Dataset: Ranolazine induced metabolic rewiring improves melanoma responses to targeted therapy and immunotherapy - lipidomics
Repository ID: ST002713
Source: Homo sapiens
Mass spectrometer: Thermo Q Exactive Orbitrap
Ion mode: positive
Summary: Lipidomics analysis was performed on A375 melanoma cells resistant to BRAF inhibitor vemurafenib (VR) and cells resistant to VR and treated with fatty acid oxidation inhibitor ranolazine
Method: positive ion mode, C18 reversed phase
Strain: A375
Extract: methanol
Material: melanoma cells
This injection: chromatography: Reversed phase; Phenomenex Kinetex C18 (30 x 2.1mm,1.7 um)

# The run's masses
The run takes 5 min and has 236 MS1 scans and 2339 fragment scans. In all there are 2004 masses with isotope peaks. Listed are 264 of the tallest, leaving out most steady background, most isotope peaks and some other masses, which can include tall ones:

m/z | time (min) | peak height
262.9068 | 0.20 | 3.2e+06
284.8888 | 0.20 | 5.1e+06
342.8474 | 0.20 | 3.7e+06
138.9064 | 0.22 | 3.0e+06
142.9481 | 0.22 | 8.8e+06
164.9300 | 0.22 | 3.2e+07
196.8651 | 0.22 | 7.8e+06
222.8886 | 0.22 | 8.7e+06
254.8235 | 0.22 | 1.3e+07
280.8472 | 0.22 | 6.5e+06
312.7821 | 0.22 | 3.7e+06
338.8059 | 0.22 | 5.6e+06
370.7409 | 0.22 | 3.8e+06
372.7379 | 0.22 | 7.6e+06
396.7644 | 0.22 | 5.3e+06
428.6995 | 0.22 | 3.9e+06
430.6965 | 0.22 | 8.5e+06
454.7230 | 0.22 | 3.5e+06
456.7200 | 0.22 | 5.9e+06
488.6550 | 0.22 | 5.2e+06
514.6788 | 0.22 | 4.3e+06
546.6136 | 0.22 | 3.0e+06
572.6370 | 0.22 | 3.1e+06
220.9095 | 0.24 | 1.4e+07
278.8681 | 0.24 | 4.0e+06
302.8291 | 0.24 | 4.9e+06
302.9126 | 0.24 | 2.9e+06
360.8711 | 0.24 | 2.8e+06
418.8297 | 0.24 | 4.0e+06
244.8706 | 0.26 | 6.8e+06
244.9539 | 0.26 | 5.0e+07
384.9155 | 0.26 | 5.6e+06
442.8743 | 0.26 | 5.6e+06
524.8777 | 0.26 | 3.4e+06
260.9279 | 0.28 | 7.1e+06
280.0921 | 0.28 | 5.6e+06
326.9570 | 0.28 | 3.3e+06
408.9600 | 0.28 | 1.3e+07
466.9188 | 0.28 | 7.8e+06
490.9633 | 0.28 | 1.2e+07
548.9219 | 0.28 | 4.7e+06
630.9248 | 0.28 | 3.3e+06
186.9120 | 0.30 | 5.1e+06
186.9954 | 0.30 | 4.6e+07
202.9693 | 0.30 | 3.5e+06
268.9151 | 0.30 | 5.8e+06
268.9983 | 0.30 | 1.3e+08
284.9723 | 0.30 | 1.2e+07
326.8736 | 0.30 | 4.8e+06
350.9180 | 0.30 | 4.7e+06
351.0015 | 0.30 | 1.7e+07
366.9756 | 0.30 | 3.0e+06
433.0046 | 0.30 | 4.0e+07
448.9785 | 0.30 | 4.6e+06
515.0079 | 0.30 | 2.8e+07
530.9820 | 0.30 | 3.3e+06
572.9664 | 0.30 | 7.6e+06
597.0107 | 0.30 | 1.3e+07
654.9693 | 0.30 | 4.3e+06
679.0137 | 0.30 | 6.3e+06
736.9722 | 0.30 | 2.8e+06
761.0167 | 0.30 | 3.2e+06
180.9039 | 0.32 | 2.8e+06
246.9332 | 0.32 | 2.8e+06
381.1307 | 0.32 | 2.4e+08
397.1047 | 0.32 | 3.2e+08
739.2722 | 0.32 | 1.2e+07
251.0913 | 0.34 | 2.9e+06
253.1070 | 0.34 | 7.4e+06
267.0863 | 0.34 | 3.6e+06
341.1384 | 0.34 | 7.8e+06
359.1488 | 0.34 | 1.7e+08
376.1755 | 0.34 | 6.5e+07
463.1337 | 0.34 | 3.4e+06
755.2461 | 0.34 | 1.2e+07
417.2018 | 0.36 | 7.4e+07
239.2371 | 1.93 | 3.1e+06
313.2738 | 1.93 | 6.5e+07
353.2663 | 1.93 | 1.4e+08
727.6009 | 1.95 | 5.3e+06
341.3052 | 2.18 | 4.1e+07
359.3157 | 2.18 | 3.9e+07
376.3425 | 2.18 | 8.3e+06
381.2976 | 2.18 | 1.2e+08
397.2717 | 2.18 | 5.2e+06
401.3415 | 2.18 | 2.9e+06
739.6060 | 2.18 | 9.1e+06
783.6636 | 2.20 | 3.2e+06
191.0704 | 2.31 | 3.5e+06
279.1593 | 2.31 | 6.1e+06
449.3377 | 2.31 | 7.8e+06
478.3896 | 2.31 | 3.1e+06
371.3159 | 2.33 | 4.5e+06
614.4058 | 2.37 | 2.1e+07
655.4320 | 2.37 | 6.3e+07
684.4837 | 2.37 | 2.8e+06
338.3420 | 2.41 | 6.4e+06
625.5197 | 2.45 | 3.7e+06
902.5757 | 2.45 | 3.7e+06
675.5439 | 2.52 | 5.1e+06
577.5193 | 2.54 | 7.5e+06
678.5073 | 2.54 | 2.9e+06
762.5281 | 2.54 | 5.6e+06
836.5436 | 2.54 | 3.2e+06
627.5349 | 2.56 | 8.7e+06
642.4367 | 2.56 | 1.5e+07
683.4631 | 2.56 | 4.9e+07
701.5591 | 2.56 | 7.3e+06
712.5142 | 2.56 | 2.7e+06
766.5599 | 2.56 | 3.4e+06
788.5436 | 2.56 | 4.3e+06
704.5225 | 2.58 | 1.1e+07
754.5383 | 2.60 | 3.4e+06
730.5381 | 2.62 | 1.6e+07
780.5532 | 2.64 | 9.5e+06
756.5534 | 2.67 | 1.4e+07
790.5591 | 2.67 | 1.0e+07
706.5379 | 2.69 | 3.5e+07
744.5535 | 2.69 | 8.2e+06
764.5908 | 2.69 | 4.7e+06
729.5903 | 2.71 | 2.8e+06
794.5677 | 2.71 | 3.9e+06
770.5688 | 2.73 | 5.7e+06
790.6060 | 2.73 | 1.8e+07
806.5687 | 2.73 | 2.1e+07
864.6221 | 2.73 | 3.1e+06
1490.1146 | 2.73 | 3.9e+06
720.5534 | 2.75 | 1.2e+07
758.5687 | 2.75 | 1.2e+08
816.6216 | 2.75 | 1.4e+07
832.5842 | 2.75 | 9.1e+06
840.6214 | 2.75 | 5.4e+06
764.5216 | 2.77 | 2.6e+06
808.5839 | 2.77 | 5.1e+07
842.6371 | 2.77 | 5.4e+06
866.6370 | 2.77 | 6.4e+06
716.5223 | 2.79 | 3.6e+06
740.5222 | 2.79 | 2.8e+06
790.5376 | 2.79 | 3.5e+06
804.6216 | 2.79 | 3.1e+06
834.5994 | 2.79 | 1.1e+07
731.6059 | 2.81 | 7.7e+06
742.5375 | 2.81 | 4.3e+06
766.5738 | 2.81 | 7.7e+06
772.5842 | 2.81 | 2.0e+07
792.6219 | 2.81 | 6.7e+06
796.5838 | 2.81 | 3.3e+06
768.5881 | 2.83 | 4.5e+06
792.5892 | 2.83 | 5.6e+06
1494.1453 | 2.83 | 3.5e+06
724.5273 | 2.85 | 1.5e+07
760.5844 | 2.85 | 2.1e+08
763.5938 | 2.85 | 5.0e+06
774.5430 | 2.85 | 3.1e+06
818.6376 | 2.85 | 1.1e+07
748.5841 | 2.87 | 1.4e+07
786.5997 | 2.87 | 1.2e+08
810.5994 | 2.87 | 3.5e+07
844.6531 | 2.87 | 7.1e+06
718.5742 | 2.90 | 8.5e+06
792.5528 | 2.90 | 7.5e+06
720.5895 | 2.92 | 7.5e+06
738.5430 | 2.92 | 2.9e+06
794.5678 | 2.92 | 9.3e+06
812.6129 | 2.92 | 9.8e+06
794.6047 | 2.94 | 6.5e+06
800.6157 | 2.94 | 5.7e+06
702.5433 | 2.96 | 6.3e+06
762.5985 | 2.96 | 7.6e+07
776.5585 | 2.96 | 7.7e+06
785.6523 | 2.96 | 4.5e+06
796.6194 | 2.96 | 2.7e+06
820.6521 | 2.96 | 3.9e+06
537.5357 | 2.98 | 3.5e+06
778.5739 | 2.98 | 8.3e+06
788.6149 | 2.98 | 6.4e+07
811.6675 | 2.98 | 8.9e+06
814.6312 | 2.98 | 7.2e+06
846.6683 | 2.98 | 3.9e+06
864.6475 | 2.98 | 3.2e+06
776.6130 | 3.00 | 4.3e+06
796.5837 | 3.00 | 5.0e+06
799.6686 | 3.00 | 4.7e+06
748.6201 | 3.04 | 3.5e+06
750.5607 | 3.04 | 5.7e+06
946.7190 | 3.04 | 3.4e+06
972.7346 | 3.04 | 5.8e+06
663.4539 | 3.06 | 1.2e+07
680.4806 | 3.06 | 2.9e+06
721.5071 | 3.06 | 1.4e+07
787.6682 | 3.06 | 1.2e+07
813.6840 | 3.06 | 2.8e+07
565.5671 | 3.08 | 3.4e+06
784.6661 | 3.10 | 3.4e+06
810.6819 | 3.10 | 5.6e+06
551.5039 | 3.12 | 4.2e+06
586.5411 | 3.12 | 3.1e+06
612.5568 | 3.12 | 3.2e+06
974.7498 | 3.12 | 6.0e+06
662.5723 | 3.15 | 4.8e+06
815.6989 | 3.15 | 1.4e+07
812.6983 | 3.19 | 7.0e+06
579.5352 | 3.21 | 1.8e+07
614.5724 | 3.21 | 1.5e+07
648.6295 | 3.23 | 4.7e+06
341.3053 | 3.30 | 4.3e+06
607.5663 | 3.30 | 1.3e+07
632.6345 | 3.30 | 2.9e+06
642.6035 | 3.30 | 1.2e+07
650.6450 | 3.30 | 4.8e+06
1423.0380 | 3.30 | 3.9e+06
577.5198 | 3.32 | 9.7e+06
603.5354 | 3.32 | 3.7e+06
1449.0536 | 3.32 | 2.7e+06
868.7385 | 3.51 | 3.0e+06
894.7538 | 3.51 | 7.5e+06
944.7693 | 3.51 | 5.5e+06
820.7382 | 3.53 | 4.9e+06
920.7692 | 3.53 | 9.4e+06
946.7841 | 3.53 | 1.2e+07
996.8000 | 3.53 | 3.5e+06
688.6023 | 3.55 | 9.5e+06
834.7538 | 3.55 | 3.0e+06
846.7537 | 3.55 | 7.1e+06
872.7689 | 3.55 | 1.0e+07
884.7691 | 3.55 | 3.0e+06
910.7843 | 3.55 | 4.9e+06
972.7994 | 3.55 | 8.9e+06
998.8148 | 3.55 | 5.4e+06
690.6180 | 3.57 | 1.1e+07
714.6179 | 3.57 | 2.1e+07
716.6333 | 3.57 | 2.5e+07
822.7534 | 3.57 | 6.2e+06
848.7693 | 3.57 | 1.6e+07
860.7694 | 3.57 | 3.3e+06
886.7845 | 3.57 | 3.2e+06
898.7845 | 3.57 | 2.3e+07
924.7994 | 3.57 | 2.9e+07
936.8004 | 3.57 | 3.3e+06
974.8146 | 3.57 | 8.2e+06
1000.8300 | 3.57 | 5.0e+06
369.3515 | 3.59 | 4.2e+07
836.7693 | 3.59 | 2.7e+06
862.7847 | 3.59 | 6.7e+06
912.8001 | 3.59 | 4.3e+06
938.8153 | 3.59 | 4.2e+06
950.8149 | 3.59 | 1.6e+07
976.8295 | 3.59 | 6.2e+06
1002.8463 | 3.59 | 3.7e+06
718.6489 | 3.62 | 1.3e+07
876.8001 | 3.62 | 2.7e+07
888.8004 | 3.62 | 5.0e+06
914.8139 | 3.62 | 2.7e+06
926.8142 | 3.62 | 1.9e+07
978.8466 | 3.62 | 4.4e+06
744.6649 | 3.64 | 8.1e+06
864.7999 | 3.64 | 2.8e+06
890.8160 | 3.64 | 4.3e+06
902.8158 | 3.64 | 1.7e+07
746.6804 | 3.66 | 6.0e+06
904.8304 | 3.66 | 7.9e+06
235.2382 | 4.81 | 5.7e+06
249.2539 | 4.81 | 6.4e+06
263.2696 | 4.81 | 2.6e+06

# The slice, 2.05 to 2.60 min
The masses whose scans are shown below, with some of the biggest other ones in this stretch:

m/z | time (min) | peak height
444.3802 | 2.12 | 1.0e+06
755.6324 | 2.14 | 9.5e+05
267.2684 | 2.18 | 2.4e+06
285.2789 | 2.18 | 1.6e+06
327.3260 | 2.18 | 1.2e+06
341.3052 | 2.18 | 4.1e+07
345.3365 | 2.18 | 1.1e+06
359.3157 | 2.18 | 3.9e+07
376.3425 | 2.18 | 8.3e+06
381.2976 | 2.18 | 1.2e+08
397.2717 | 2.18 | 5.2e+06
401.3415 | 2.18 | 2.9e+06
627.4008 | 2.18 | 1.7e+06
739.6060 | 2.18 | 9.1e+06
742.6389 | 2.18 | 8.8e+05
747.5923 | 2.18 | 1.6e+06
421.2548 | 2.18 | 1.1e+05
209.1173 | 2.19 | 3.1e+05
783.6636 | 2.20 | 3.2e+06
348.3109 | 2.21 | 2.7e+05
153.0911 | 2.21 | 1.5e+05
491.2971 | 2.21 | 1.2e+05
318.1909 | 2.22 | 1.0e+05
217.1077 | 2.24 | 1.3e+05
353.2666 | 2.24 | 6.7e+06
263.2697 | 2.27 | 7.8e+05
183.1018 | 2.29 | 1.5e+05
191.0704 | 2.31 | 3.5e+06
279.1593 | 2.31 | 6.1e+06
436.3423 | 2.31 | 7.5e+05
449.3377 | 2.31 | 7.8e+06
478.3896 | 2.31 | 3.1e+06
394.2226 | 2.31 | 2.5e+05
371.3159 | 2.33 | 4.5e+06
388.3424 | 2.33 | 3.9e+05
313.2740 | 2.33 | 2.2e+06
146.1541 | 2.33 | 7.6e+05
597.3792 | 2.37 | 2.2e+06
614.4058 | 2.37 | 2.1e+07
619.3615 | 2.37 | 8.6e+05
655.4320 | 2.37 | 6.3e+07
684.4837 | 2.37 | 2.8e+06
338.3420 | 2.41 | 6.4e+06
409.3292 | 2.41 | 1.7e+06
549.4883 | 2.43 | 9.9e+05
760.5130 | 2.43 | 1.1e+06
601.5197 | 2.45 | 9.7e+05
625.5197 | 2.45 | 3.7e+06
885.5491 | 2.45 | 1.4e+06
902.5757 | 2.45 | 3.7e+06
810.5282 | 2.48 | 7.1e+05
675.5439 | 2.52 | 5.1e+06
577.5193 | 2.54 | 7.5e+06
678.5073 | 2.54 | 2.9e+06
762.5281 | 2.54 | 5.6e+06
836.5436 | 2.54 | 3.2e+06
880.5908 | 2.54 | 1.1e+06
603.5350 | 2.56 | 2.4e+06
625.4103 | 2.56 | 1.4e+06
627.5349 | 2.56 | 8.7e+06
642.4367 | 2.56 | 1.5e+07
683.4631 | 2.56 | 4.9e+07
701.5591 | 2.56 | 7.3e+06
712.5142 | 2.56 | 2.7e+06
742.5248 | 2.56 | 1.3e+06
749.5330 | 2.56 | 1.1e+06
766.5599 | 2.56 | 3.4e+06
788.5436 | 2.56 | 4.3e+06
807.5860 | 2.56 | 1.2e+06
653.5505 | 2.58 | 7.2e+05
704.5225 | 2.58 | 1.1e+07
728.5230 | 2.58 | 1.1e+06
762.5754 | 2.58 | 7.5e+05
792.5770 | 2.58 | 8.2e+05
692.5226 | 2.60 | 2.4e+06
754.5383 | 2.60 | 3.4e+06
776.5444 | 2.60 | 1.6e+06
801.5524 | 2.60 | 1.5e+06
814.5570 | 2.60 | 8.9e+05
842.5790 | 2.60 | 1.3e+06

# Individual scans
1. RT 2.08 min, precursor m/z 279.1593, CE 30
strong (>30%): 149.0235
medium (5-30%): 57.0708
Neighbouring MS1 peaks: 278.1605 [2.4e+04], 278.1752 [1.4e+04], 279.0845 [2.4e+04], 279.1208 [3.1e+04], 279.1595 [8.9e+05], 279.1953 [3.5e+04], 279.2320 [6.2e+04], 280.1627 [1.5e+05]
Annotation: C16H23O4+; most likely C16H22O4 as [M+H]+. No structure assigned.
Peak formulas, by exact mass:
  m/z 149.0235 C8H5O3+
  m/z 57.0708 C4H9+

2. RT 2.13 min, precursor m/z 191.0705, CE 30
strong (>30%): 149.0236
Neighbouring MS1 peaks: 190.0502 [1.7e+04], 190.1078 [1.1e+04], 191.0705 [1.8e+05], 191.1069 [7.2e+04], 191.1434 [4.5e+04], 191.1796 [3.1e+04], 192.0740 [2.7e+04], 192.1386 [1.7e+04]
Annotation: Composition C11H11O3+; not identified further.
Peak formulas, by exact mass:
  m/z 149.0236 C8H5O3+ (C3H6 lost)

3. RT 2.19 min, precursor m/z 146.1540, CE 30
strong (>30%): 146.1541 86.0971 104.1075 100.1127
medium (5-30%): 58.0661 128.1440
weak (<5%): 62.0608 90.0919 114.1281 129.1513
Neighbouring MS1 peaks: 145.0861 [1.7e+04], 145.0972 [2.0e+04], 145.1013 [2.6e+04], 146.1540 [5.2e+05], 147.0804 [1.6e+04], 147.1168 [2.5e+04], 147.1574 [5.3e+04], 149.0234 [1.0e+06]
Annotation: C8H20NO+; most likely C8H19NO as [M+H]+. No structure assigned.
Peak formulas, by exact mass:
  m/z 146.1541 precursor
  m/z 128.1440 C8H18N+ (H2O lost)
  m/z 114.1281 C7H16N+ (CH4O lost)
  m/z 104.1075 C5H14NO+ (C3H6 lost)
  m/z 100.1127 C6H14N+ (C2H6O lost)
  m/z 90.0919 C4H12NO+ (C4H8 lost)
  m/z 86.0971 C5H12N+ (C3H8O lost)
  m/z 62.0608 C2H8NO+ (C6H12 lost)
  m/z 58.0661 C3H8N+ (C5H12O lost)
Chance of each structure for C8H19NO [M+H]+:
  N-ethyl-N-propylpropan-1-amine oxide, CCC[N+]([O-])(CC)CCC (0.31)
  CCCC[N+](C)([O-])CCC (in silico) (0.06)
  something else (0.63)

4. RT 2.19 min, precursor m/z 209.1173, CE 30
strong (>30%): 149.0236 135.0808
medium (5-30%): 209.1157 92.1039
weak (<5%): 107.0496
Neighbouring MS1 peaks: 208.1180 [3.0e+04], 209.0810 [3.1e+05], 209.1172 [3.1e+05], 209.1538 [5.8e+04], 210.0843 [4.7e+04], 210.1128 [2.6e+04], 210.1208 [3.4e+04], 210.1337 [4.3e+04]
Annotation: Composition C12H17O3+; not identified further. Much of the strong signal is not assigned to this ion. The spectrum may be mixed.

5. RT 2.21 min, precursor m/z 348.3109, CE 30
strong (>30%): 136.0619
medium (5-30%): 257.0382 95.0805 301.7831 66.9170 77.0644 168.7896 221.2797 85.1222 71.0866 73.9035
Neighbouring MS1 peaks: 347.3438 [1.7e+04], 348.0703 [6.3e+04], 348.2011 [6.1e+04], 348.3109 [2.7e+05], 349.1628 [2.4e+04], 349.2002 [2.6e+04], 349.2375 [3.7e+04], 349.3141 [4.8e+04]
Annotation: Ion formula probably C19H42NO4+. This scan alone may not settle the call. Much of the strong signal is not assigned to this ion.

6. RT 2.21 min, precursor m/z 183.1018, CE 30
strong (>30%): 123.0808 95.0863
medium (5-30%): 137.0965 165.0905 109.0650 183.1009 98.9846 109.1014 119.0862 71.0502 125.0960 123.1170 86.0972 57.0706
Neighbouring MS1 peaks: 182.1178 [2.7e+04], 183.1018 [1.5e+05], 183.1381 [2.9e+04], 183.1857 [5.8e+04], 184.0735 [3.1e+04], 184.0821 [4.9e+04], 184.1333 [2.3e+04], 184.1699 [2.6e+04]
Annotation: C10H15O3+; most likely C10H14O3 as [M+H]+. No structure assigned.
Peak formulas, by exact mass:
  m/z 183.1009 precursor
  m/z 137.0965 C9H13O+ (CH2O2 lost)
  m/z 125.0960 C8H13O+ (C2H2O2 lost)
  m/z 123.0808 C8H11O+ (C2H4O2 lost)
  m/z 119.0862 C9H11+ (CH2O2 + H2O lost)
  m/z 109.1014 C8H13+ (C2H2O3 lost)
  m/z 109.0650 C7H9O+ (C3H6O2 lost)
  m/z 95.0863 C7H11+ (C3H4O3 lost)
  m/z 71.0502 C4H7O+
  m/z 57.0706 C4H9+

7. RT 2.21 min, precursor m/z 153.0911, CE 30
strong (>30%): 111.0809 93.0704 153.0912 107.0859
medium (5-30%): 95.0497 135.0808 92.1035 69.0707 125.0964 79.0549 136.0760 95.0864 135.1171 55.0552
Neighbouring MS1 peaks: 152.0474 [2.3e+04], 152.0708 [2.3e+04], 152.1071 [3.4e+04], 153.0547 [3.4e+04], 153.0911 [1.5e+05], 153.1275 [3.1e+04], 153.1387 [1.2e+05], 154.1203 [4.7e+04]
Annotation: Composition C9H13O2+; not identified further.
Peak formulas, by exact mass:
  m/z 153.0912 precursor
  m/z 135.0808 C9H11O+ (H2O lost)
  m/z 125.0964 C8H13O+ (CO lost)
  m/z 111.0809 C7H11O+ (C2H2O lost)
  m/z 107.0859 C8H11+ (CH2O2 lost)
  m/z 95.0864 C7H11+ (C2H2O2 lost)
  m/z 95.0497 C6H7O+ (C3H6O lost)
  m/z 93.0704 C7H9+ (C2H4O2 lost)
  m/z 79.0549 C6H7+ (C3H6O2 lost)
  m/z 69.0707 C5H9+ (C4H4O2 lost)
  m/z 55.0552 C4H7+ (C5H6O2 lost)

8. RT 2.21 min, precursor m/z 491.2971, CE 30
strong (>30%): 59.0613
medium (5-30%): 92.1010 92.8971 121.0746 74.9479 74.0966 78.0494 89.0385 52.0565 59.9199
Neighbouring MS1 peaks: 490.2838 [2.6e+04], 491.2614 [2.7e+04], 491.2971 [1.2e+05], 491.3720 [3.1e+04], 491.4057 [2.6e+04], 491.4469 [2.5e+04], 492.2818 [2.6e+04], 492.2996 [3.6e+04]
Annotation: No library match. Tentative formulas, best first: C23H43N2O9+, score 0.10. By mass alone: 89.0385 C7H5+, 74.0966 C4H12N+, 59.0613 C2H7N2+. The spectrum may be mixed.

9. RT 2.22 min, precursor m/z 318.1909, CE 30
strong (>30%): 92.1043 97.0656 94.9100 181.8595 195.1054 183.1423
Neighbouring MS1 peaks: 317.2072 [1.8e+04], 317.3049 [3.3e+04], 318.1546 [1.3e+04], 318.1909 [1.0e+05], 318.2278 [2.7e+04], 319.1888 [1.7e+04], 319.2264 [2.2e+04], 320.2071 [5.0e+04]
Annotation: Ion formula probably C15H28NO6+. This scan alone may not settle the call. Much of the strong signal is not assigned to this ion.

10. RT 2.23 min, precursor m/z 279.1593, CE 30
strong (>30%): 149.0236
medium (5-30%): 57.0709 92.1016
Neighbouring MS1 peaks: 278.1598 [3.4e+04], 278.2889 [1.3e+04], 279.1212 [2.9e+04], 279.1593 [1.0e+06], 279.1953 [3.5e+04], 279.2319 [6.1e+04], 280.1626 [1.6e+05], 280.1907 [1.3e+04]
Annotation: Tentatively MEHP, CCCCC(CC)COC(=O)c1ccccc1C(=O)O (C16H22O4, [M+H]+).
Peak formulas, by exact mass:
  m/z 149.0236 C8H5O3+
  m/z 57.0709 C4H9+
Chance of each structure for C16H22O4 [M+H]+:
  MEHP, CCCCC(CC)COC(=O)c1ccccc1C(=O)O (0.53)
  Dibutyl phthalate, CCCCOC(=O)c1ccccc1C(=O)OCCCC (0.08)
  Octyl hydrogen phthalate, CCCCCCCCOC(=O)c1ccccc1C(=O)O (0.06)
  Diisobutyl phthalate, CC(C)COC(=O)c1ccccc1C(=O)OCC(C)C (0.04)
  something else (0.29)

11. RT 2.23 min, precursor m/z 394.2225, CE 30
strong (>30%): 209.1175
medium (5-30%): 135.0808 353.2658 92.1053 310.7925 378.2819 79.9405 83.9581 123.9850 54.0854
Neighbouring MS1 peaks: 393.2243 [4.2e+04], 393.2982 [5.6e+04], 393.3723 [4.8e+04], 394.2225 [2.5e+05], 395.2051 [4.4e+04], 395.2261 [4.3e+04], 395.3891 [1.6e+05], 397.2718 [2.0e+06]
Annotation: [M+NH4]+ of C21H28O6, probably Bisphenol A bis(2,3-dihydroxypropyl) ether, CC(C)(c1ccc(OCC(O)CO)cc1)c1ccc(OCC(O)CO)cc1. This scan alone may not settle the call.
Peak formulas, by exact mass:
  m/z 209.1175 C12H17O3+ from *C(C)(C)c1ccc(OCC(O)CO)cc1
  m/z 135.0808 C9H11O+
Chance of each structure for C21H28O6 [M+NH4]+:
  Bisphenol A bis(2,3-dihydroxypropyl) ether, CC(C)(c1ccc(OCC(O)CO)cc1)c1ccc(OCC(O)CO)cc1 (0.87)
  something else (0.13)

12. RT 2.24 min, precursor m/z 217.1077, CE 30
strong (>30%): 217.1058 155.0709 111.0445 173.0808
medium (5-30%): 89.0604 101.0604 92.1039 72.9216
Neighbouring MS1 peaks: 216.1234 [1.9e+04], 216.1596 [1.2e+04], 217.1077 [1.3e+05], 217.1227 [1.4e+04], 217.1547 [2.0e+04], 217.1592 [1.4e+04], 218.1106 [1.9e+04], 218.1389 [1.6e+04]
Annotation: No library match. Formula: undetermined. By mass alone: 101.0604 C5H9O2+, 89.0604 C4H9O2+.

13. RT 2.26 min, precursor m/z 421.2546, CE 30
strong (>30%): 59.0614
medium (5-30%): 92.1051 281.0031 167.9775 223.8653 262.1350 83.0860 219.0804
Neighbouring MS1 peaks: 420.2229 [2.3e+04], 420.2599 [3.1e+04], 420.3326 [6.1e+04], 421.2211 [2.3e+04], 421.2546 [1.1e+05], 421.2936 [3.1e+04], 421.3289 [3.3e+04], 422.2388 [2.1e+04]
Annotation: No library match. Formula: undetermined. By mass alone: 83.0860 C6H11+, 59.0614 C2H7N2+. The spectrum may be mixed.

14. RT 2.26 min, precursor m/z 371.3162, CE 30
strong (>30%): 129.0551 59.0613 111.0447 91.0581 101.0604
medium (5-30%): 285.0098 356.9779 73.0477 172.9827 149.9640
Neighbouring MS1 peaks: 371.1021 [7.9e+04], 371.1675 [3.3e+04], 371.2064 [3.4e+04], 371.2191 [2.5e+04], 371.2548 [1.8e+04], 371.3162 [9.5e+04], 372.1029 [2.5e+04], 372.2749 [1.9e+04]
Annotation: Ion formula probably C22H43O4+. Much of the strong signal is not assigned to this ion. The spectrum may be mixed.

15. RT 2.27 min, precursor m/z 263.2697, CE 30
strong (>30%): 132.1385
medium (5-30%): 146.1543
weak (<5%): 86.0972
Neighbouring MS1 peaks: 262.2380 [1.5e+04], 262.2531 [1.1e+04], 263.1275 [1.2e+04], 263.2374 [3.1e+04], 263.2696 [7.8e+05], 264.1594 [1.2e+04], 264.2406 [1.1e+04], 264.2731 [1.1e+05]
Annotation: The ion at 132.1385 would be the monomer if this is a proton-bound dimer. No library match. Formula: undetermined. By mass alone: 146.1543 C8H20NO+, 132.1385 C7H18NO+.

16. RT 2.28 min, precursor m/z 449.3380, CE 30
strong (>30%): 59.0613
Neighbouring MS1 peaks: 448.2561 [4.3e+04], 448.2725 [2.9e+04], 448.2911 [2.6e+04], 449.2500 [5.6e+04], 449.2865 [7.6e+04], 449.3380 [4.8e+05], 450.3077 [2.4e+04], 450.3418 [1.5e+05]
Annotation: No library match. Tentative formulas, best first: C26H45N2O4+, score 0.70. Top candidate: [M+H]+ of C26H44N2O4. By mass alone: 59.0613 C2H7N2+.

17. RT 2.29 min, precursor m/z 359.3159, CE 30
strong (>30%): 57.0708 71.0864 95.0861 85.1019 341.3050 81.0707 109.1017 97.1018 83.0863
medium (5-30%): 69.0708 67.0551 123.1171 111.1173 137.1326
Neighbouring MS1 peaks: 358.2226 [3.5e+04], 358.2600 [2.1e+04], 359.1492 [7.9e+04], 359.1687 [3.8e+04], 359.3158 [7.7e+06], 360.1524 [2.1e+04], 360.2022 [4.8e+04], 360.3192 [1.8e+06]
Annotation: MG 18:0, C21H42O4, [M+H]+ (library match).
Peak formulas, by exact mass:
  m/z 137.1326 C10H17+
  m/z 123.1171 C9H15+
  m/z 111.1173 C8H15+
  m/z 109.1017 C8H13+
  m/z 97.1018 C7H13+
  m/z 95.0861 C7H11+
  m/z 85.1019 C6H13+
  m/z 83.0863 C6H11+
  m/z 81.0707 C6H9+
  m/z 71.0864 C5H11+
  m/z 69.0708 C5H9+
  m/z 67.0551 C5H7+
  m/z 57.0708 C4H9+

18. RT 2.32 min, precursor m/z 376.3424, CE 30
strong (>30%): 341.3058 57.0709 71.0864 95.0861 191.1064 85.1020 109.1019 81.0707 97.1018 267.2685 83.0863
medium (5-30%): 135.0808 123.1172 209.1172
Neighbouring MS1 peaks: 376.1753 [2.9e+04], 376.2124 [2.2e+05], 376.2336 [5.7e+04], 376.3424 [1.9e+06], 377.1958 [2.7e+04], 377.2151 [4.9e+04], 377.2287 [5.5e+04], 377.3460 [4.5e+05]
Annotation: Comes out with scan 17, and the two masses fit one molecule, C21H42O4, as [M+H]+ there and [M+NH4]+ here. [M+NH4]+ of MG 18:0, C21H42O4.
Peak formulas, by exact mass:
  m/z 341.3058 C21H41O3+ (H2O + NH3 lost)
  m/z 267.2685 C18H35O+
  m/z 135.0808 C9H11O+
  m/z 123.1172 C9H15+
  m/z 109.1019 C8H13+
  m/z 97.1018 C7H13+
  m/z 95.0861 C7H11+
  m/z 85.1020 C6H13+
  m/z 83.0863 C6H11+
  m/z 81.0707 C6H9+
  m/z 71.0864 C5H11+
  m/z 57.0709 C4H9+

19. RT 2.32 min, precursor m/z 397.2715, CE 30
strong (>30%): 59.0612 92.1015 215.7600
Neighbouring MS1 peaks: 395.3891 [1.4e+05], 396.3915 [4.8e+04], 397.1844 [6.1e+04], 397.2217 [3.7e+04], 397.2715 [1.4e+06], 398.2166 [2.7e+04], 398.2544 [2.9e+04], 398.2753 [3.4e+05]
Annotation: Appears at about the same time as scan 17, and together they fit one molecule, C21H42O4, as [M+H]+ there and [M+K]+ here. That would make the ion C21H42KO4+.

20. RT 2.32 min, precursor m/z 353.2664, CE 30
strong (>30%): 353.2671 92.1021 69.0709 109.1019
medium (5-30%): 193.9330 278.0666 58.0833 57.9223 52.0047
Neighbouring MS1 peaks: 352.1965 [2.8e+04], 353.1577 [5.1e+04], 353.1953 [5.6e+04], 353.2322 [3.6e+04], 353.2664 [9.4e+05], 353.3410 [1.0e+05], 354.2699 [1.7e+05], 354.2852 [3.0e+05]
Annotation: Composition C19H38NaO4+; not identified further. Another ion of the same compound would help confirm this.

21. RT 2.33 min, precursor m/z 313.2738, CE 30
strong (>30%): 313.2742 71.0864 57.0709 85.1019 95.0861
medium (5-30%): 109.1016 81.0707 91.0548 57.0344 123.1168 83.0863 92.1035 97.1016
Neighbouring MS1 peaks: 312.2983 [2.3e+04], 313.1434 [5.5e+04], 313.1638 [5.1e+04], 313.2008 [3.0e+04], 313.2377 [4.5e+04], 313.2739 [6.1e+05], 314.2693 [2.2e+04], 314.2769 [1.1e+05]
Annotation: Composition C19H37O3+; not identified further. Possibly formed in the source.
Peak formulas, by exact mass:
  m/z 313.2742 precursor
  m/z 123.1168 C9H15+
  m/z 109.1016 C8H13+
  m/z 97.1016 C7H13+
  m/z 95.0861 C7H11+
  m/z 91.0548 C7H7+
  m/z 85.1019 C6H13+
  m/z 83.0863 C6H11+
  m/z 81.0707 C6H9+
  m/z 71.0864 C5H11+
  m/z 57.0709 C4H9+
  m/z 57.0344 C3H5O+

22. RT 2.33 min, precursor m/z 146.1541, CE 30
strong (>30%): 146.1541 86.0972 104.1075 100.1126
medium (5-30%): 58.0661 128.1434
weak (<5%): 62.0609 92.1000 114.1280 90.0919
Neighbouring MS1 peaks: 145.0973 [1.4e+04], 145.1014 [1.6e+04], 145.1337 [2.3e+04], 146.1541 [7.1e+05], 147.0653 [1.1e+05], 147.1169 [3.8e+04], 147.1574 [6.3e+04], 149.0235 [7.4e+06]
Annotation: C8H20NO+; most likely C8H19NO as [M+H]+. No structure assigned. Class: Organonitrogen compounds.
Peak formulas, by exact mass:
  m/z 146.1541 precursor
  m/z 128.1434 C8H18N+ (H2O lost)
  m/z 114.1280 C7H16N+ (CH4O lost)
  m/z 104.1075 C5H14NO+ (C3H6 lost)
  m/z 100.1126 C6H14N+ (C2H6O lost)
  m/z 90.0919 C4H12NO+ (C4H8 lost)
  m/z 86.0972 C5H12N+ (C3H8O lost)
  m/z 62.0609 C2H8NO+ (C6H12 lost)
  m/z 58.0661 C3H8N+ (C5H12O lost)
Chance of each structure for C8H19NO [M+H]+:
  N-ethyl-N-propylpropan-1-amine oxide, CCC[N+]([O-])(CC)CCC (0.31)
  CCCC[N+](C)([O-])CCC (in silico) (0.06)
  something else (0.63)

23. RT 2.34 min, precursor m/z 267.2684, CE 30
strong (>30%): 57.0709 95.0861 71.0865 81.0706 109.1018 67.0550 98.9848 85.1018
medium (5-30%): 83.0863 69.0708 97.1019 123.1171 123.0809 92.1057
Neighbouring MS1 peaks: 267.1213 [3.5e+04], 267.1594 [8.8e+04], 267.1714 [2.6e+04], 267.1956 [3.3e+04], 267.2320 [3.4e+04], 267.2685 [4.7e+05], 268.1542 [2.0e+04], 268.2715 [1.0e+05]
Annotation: Composition C18H35O+; not identified further. Class: Fatty Acyls.
Peak formulas, by exact mass:
  m/z 123.1171 C9H15+
  m/z 109.1018 C8H13+
  m/z 97.1019 C7H13+
  m/z 95.0861 C7H11+
  m/z 85.1018 C6H13+
  m/z 83.0863 C6H11+
  m/z 81.0706 C6H9+
  m/z 71.0865 C5H11+
  m/z 69.0708 C5H9+
  m/z 67.0550 C5H7+
  m/z 57.0709 C4H9+

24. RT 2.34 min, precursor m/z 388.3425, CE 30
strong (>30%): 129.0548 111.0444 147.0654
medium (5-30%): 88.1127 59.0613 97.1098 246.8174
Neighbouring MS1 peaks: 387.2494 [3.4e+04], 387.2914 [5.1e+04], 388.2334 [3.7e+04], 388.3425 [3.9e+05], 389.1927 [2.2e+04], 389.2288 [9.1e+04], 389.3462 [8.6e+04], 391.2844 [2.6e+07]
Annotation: Composition C22H46NO4+; not identified further.
Peak formulas, by exact mass:
  m/z 147.0654 C6H11O4+
  m/z 129.0548 C6H9O3+
  m/z 111.0444 C6H7O2+

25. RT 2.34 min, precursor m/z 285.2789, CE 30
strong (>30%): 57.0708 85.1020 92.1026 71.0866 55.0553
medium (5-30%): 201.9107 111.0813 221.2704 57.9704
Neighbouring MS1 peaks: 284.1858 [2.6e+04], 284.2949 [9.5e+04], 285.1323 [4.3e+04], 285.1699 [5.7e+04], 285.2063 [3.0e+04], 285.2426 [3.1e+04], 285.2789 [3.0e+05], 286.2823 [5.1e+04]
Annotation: C18H37O2+; most likely C18H36O2 as [M+H]+. No structure assigned.
Peak formulas, by exact mass:
  m/z 111.0813 C7H11O+
  m/z 85.1020 C6H13+
  m/z 71.0866 C5H11+
  m/z 57.0708 C4H9+
  m/z 55.0553 C4H7+

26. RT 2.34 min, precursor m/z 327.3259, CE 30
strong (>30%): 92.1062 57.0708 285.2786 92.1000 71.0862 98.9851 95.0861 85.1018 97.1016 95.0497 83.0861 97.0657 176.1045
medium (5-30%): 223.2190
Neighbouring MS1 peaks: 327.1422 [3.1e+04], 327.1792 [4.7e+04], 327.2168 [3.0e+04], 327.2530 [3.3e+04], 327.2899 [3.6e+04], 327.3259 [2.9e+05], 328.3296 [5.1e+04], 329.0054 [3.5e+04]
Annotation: C21H43O2+; most likely C21H42O2 as [M+H]+. No structure assigned.

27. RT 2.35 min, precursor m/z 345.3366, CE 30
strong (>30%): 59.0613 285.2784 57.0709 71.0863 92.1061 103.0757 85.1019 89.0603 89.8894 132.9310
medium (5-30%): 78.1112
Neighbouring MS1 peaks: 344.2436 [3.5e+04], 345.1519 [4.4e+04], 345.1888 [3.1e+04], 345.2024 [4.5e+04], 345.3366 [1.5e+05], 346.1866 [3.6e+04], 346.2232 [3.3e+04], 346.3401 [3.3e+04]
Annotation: Ion formula probably C21H45O3+. This scan alone may not settle the call. The spectrum may be mixed.

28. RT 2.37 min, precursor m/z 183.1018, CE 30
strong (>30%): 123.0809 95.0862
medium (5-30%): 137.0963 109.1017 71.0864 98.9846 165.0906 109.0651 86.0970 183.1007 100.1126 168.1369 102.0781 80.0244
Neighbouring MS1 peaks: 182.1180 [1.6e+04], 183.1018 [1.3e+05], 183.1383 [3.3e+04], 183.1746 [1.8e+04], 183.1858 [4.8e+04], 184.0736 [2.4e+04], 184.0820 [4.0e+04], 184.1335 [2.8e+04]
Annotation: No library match. Formula: undetermined. Losses from the precursor: CH2O2 to 137.0963, C2H4O2 to 123.0809, C2H2O3 to 109.1017. By mass alone: 109.1017 C8H13+, 95.0862 C7H11+, 71.0864 C5H11+.

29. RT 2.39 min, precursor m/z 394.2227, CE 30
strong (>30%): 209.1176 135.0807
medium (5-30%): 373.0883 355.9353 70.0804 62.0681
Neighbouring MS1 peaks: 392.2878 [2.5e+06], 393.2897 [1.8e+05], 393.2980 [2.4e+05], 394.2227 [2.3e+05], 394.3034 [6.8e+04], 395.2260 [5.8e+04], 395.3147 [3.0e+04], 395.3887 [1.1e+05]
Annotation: [M+NH4]+ of C21H28O6, probably Bisphenol A bis(2,3-dihydroxypropyl) ether, CC(C)(c1ccc(OCC(O)CO)cc1)c1ccc(OCC(O)CO)cc1. Class: Benzene and substituted derivatives.
Peak formulas, by exact mass:
  m/z 209.1176 C12H17O3+ from *C(C)(C)c1ccc(OCC(O)CO)cc1
  m/z 135.0807 C9H11O+
Chance of each structure for C21H28O6 [M+NH4]+:
  Bisphenol A bis(2,3-dihydroxypropyl) ether, CC(C)(c1ccc(OCC(O)CO)cc1)c1ccc(OCC(O)CO)cc1 (0.86)
  something else (0.14)

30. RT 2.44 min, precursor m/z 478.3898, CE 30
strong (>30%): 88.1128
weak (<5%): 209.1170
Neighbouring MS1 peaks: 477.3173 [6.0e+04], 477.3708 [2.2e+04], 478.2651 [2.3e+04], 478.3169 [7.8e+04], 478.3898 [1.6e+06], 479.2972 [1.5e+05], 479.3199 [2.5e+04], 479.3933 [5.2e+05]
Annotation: Ion formula probably C29H52NO4+.
Peak formulas, by exact mass:
  m/z 88.1128 C5H14N+

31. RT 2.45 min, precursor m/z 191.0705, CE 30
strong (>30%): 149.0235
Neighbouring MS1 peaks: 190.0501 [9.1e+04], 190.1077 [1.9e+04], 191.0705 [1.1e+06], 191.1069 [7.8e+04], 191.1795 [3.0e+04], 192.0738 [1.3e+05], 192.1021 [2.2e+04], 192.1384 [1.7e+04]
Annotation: Composition C11H11O3+; not identified further.
Peak formulas, by exact mass:
  m/z 149.0235 C8H5O3+ (C3H6 lost)
Chance of each structure for C11H12O4 [M+H-H2O]+:
  2-propoxycarbonylbenzoic acid, CCCOC(=O)c1ccccc1C(=O)O (0.40)
  something else (0.60)

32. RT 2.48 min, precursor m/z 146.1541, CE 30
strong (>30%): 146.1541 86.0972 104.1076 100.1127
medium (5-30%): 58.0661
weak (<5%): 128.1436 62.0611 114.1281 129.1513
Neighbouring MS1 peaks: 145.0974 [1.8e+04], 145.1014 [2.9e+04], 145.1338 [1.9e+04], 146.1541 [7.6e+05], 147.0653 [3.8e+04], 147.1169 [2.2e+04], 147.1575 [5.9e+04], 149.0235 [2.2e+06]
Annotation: C8H20NO+; most likely C8H19NO as [M+H]+. No structure assigned.
Peak formulas, by exact mass:
  m/z 146.1541 precursor
  m/z 128.1436 C8H18N+ (H2O lost)
  m/z 114.1281 C7H16N+ (CH4O lost)
  m/z 104.1076 C5H14NO+ (C3H6 lost)
  m/z 100.1127 C6H14N+ (C2H6O lost)
  m/z 86.0972 C5H12N+ (C3H8O lost)
  m/z 62.0611 C2H8NO+ (C6H12 lost)
  m/z 58.0661 C3H8N+ (C5H12O lost)
Chance of each structure for C8H19NO [M+H]+:
  N-ethyl-N-propylpropan-1-amine oxide, CCC[N+]([O-])(CC)CCC (0.31)
  CCCC[N+](C)([O-])CCC (in silico) (0.06)
  something else (0.63)

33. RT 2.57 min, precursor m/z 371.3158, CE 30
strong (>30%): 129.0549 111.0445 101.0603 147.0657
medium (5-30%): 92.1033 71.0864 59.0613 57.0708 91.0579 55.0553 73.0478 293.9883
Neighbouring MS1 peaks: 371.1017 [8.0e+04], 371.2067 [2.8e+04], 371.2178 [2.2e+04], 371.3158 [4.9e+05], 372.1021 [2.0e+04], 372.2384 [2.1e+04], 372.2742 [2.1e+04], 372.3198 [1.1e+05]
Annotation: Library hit: Di(2-ethylhexyl) adipate; C22H42O4; [M+H]+; CCC(CCCC)COC(=O)CCCCC(=O)OCC(CC)CCCC.
Peak formulas, by exact mass:
  m/z 147.0657 C6H11O4+
  m/z 129.0549 C6H9O3+
  m/z 111.0445 C6H7O2+
  m/z 101.0603 C5H9O2+
  m/z 71.0864 C5H11+
  m/z 57.0708 C4H9+ from *CCCC
  m/z 55.0553 C4H7+

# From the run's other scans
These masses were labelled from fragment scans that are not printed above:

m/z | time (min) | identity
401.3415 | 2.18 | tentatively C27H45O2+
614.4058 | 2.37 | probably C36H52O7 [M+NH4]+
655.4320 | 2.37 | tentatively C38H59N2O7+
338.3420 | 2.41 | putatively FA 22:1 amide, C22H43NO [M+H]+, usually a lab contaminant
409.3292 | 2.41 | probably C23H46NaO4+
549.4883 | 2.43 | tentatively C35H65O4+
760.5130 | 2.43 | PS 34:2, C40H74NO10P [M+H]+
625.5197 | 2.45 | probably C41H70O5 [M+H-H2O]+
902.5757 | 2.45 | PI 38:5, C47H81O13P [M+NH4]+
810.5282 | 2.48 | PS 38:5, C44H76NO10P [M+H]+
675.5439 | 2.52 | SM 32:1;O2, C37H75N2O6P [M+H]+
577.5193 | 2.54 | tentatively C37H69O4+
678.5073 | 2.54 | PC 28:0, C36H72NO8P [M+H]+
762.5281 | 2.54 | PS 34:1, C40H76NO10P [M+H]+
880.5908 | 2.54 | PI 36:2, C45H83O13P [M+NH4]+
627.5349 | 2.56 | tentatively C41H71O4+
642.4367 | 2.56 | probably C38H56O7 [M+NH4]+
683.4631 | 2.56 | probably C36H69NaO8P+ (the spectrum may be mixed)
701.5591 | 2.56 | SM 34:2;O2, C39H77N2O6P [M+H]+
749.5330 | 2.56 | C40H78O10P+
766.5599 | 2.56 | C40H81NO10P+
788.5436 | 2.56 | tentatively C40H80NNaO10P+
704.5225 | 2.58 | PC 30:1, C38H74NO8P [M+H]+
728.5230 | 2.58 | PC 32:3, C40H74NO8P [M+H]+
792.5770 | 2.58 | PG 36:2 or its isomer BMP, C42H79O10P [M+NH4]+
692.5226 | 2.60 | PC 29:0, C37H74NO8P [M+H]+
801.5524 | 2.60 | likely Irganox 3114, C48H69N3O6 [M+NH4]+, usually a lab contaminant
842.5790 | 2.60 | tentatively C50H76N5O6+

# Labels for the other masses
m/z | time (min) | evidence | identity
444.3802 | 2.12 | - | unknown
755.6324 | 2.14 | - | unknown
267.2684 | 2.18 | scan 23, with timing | probably [M+H-H2O]+ of the molecule that gives 285.2789 (C18H36O2)
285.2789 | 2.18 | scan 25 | probably C18H36O2 [M+H]+
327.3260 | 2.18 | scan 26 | probably C21H42O2 [M+H]+
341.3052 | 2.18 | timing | probably [M+H-H2O]+ of the molecule that gives 359.3157 (putatively MG 18:0)
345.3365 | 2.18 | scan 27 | tentatively C21H45O3+ (the spectrum may be mixed)
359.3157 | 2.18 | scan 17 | putatively MG 18:0, C21H42O4 [M+H]+
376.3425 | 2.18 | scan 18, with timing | probably [M+NH4]+ of the molecule that gives 359.3157 (putatively MG 18:0)
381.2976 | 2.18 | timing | probably [M+Na]+ of the molecule that gives 359.3157 (putatively MG 18:0)
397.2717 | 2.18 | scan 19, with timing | probably [M+K]+ of the molecule that gives 359.3157 (putatively MG 18:0)
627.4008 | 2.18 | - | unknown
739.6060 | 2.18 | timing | probably [2M+Na]+ of the molecule that gives 359.3157 (putatively MG 18:0)
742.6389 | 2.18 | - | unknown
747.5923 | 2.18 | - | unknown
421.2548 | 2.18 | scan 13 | unknown
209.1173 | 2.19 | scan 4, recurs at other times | probably C12H17O3+ (the spectrum may be mixed) (perhaps background, or a peak's tail)
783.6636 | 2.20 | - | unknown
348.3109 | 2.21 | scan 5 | tentatively C19H42NO4+ (the spectrum may be mixed)
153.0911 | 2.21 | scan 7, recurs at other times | C9H13O2+ (perhaps background, or a peak's tail)
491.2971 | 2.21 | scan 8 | unknown
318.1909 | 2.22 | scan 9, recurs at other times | tentatively C15H28NO6+ (the spectrum may be mixed) (perhaps background, or a peak's tail)
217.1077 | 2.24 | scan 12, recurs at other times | unknown (perhaps background, or a peak's tail)
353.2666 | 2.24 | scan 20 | probably C19H38NaO4+
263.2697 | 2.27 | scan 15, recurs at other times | unknown (perhaps background, or a peak's tail)
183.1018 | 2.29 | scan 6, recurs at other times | probably C10H14O3 [M+H]+ (perhaps background, or a peak's tail)
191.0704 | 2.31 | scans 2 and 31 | C11H11O3+
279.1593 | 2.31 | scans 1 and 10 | tentatively MEHP, C16H22O4 [M+H]+, usually a lab contaminant
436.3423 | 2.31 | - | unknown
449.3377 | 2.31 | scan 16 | unknown
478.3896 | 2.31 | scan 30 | tentatively C29H52NO4+
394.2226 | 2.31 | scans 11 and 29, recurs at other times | likely Bisphenol A bis(2,3-dihydroxypropyl) ether, C21H28O6 [M+NH4]+, usually a lab contaminant (perhaps background, or a peak's tail)
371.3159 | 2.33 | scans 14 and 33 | putatively Di(2-ethylhexyl) adipate, C22H42O4 [M+H]+, usually a lab contaminant
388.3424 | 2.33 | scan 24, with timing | probably [M+NH4]+ of the molecule that gives 371.3159 (putatively Di(2-ethylhexyl) adipate), usually a lab contaminant
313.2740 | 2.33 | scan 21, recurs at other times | C19H37O3+ (perhaps background, or a peak's tail)
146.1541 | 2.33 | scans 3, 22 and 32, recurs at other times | probably C8H19NO [M+H]+ (perhaps background, or a peak's tail)
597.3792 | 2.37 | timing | probably [M+H]+ of the molecule that gives 614.4058 (C36H52O7)
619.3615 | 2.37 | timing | probably [M+Na]+ of the molecule that gives 614.4058 (C36H52O7)
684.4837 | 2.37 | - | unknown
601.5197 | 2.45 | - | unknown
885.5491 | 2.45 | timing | probably [M+H]+ of the molecule that gives 902.5757 (PI 38:5)
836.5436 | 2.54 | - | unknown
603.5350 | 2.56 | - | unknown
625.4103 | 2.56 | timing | probably [M+H]+ of the molecule that gives 642.4367 (C38H56O7)
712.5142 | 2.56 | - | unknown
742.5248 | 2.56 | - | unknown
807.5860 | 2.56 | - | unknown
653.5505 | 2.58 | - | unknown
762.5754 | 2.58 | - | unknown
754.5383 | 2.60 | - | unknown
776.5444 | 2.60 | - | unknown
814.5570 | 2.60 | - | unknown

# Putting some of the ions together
- At 2.18 min, 6 masses probably come from one molecule, putatively MG 18:0 (C21H42O4): 359.3157 [M+H]+, 381.2976 [M+Na]+, 376.3425 [M+NH4]+, 397.2717 [M+K]+, 341.3052 [M+H-H2O]+ and 739.6060 [2M+Na]+.
- At 2.18 min, 2 masses probably come from one molecule, C18H36O2: 285.2789 [M+H]+ and 267.2684 [M+H-H2O]+.
- At 2.33 min, 2 masses probably come from one molecule, putatively Di(2-ethylhexyl) adipate (C22H42O4), usually a lab contaminant: 371.3159 [M+H]+ and 388.3424 [M+NH4]+.
- At 2.37 min, 3 masses probably come from one molecule, C36H52O7: 614.4058 [M+NH4]+, 597.3792 [M+H]+ and 619.3615 [M+Na]+.
- At 2.45 min, 2 masses probably come from one molecule, PI 38:5 (C47H81O13P): 902.5757 [M+NH4]+ and 885.5491 [M+H]+.
- At 2.56 min, 2 masses probably come from one molecule, C38H56O7: 642.4367 [M+NH4]+ and 625.4103 [M+H]+.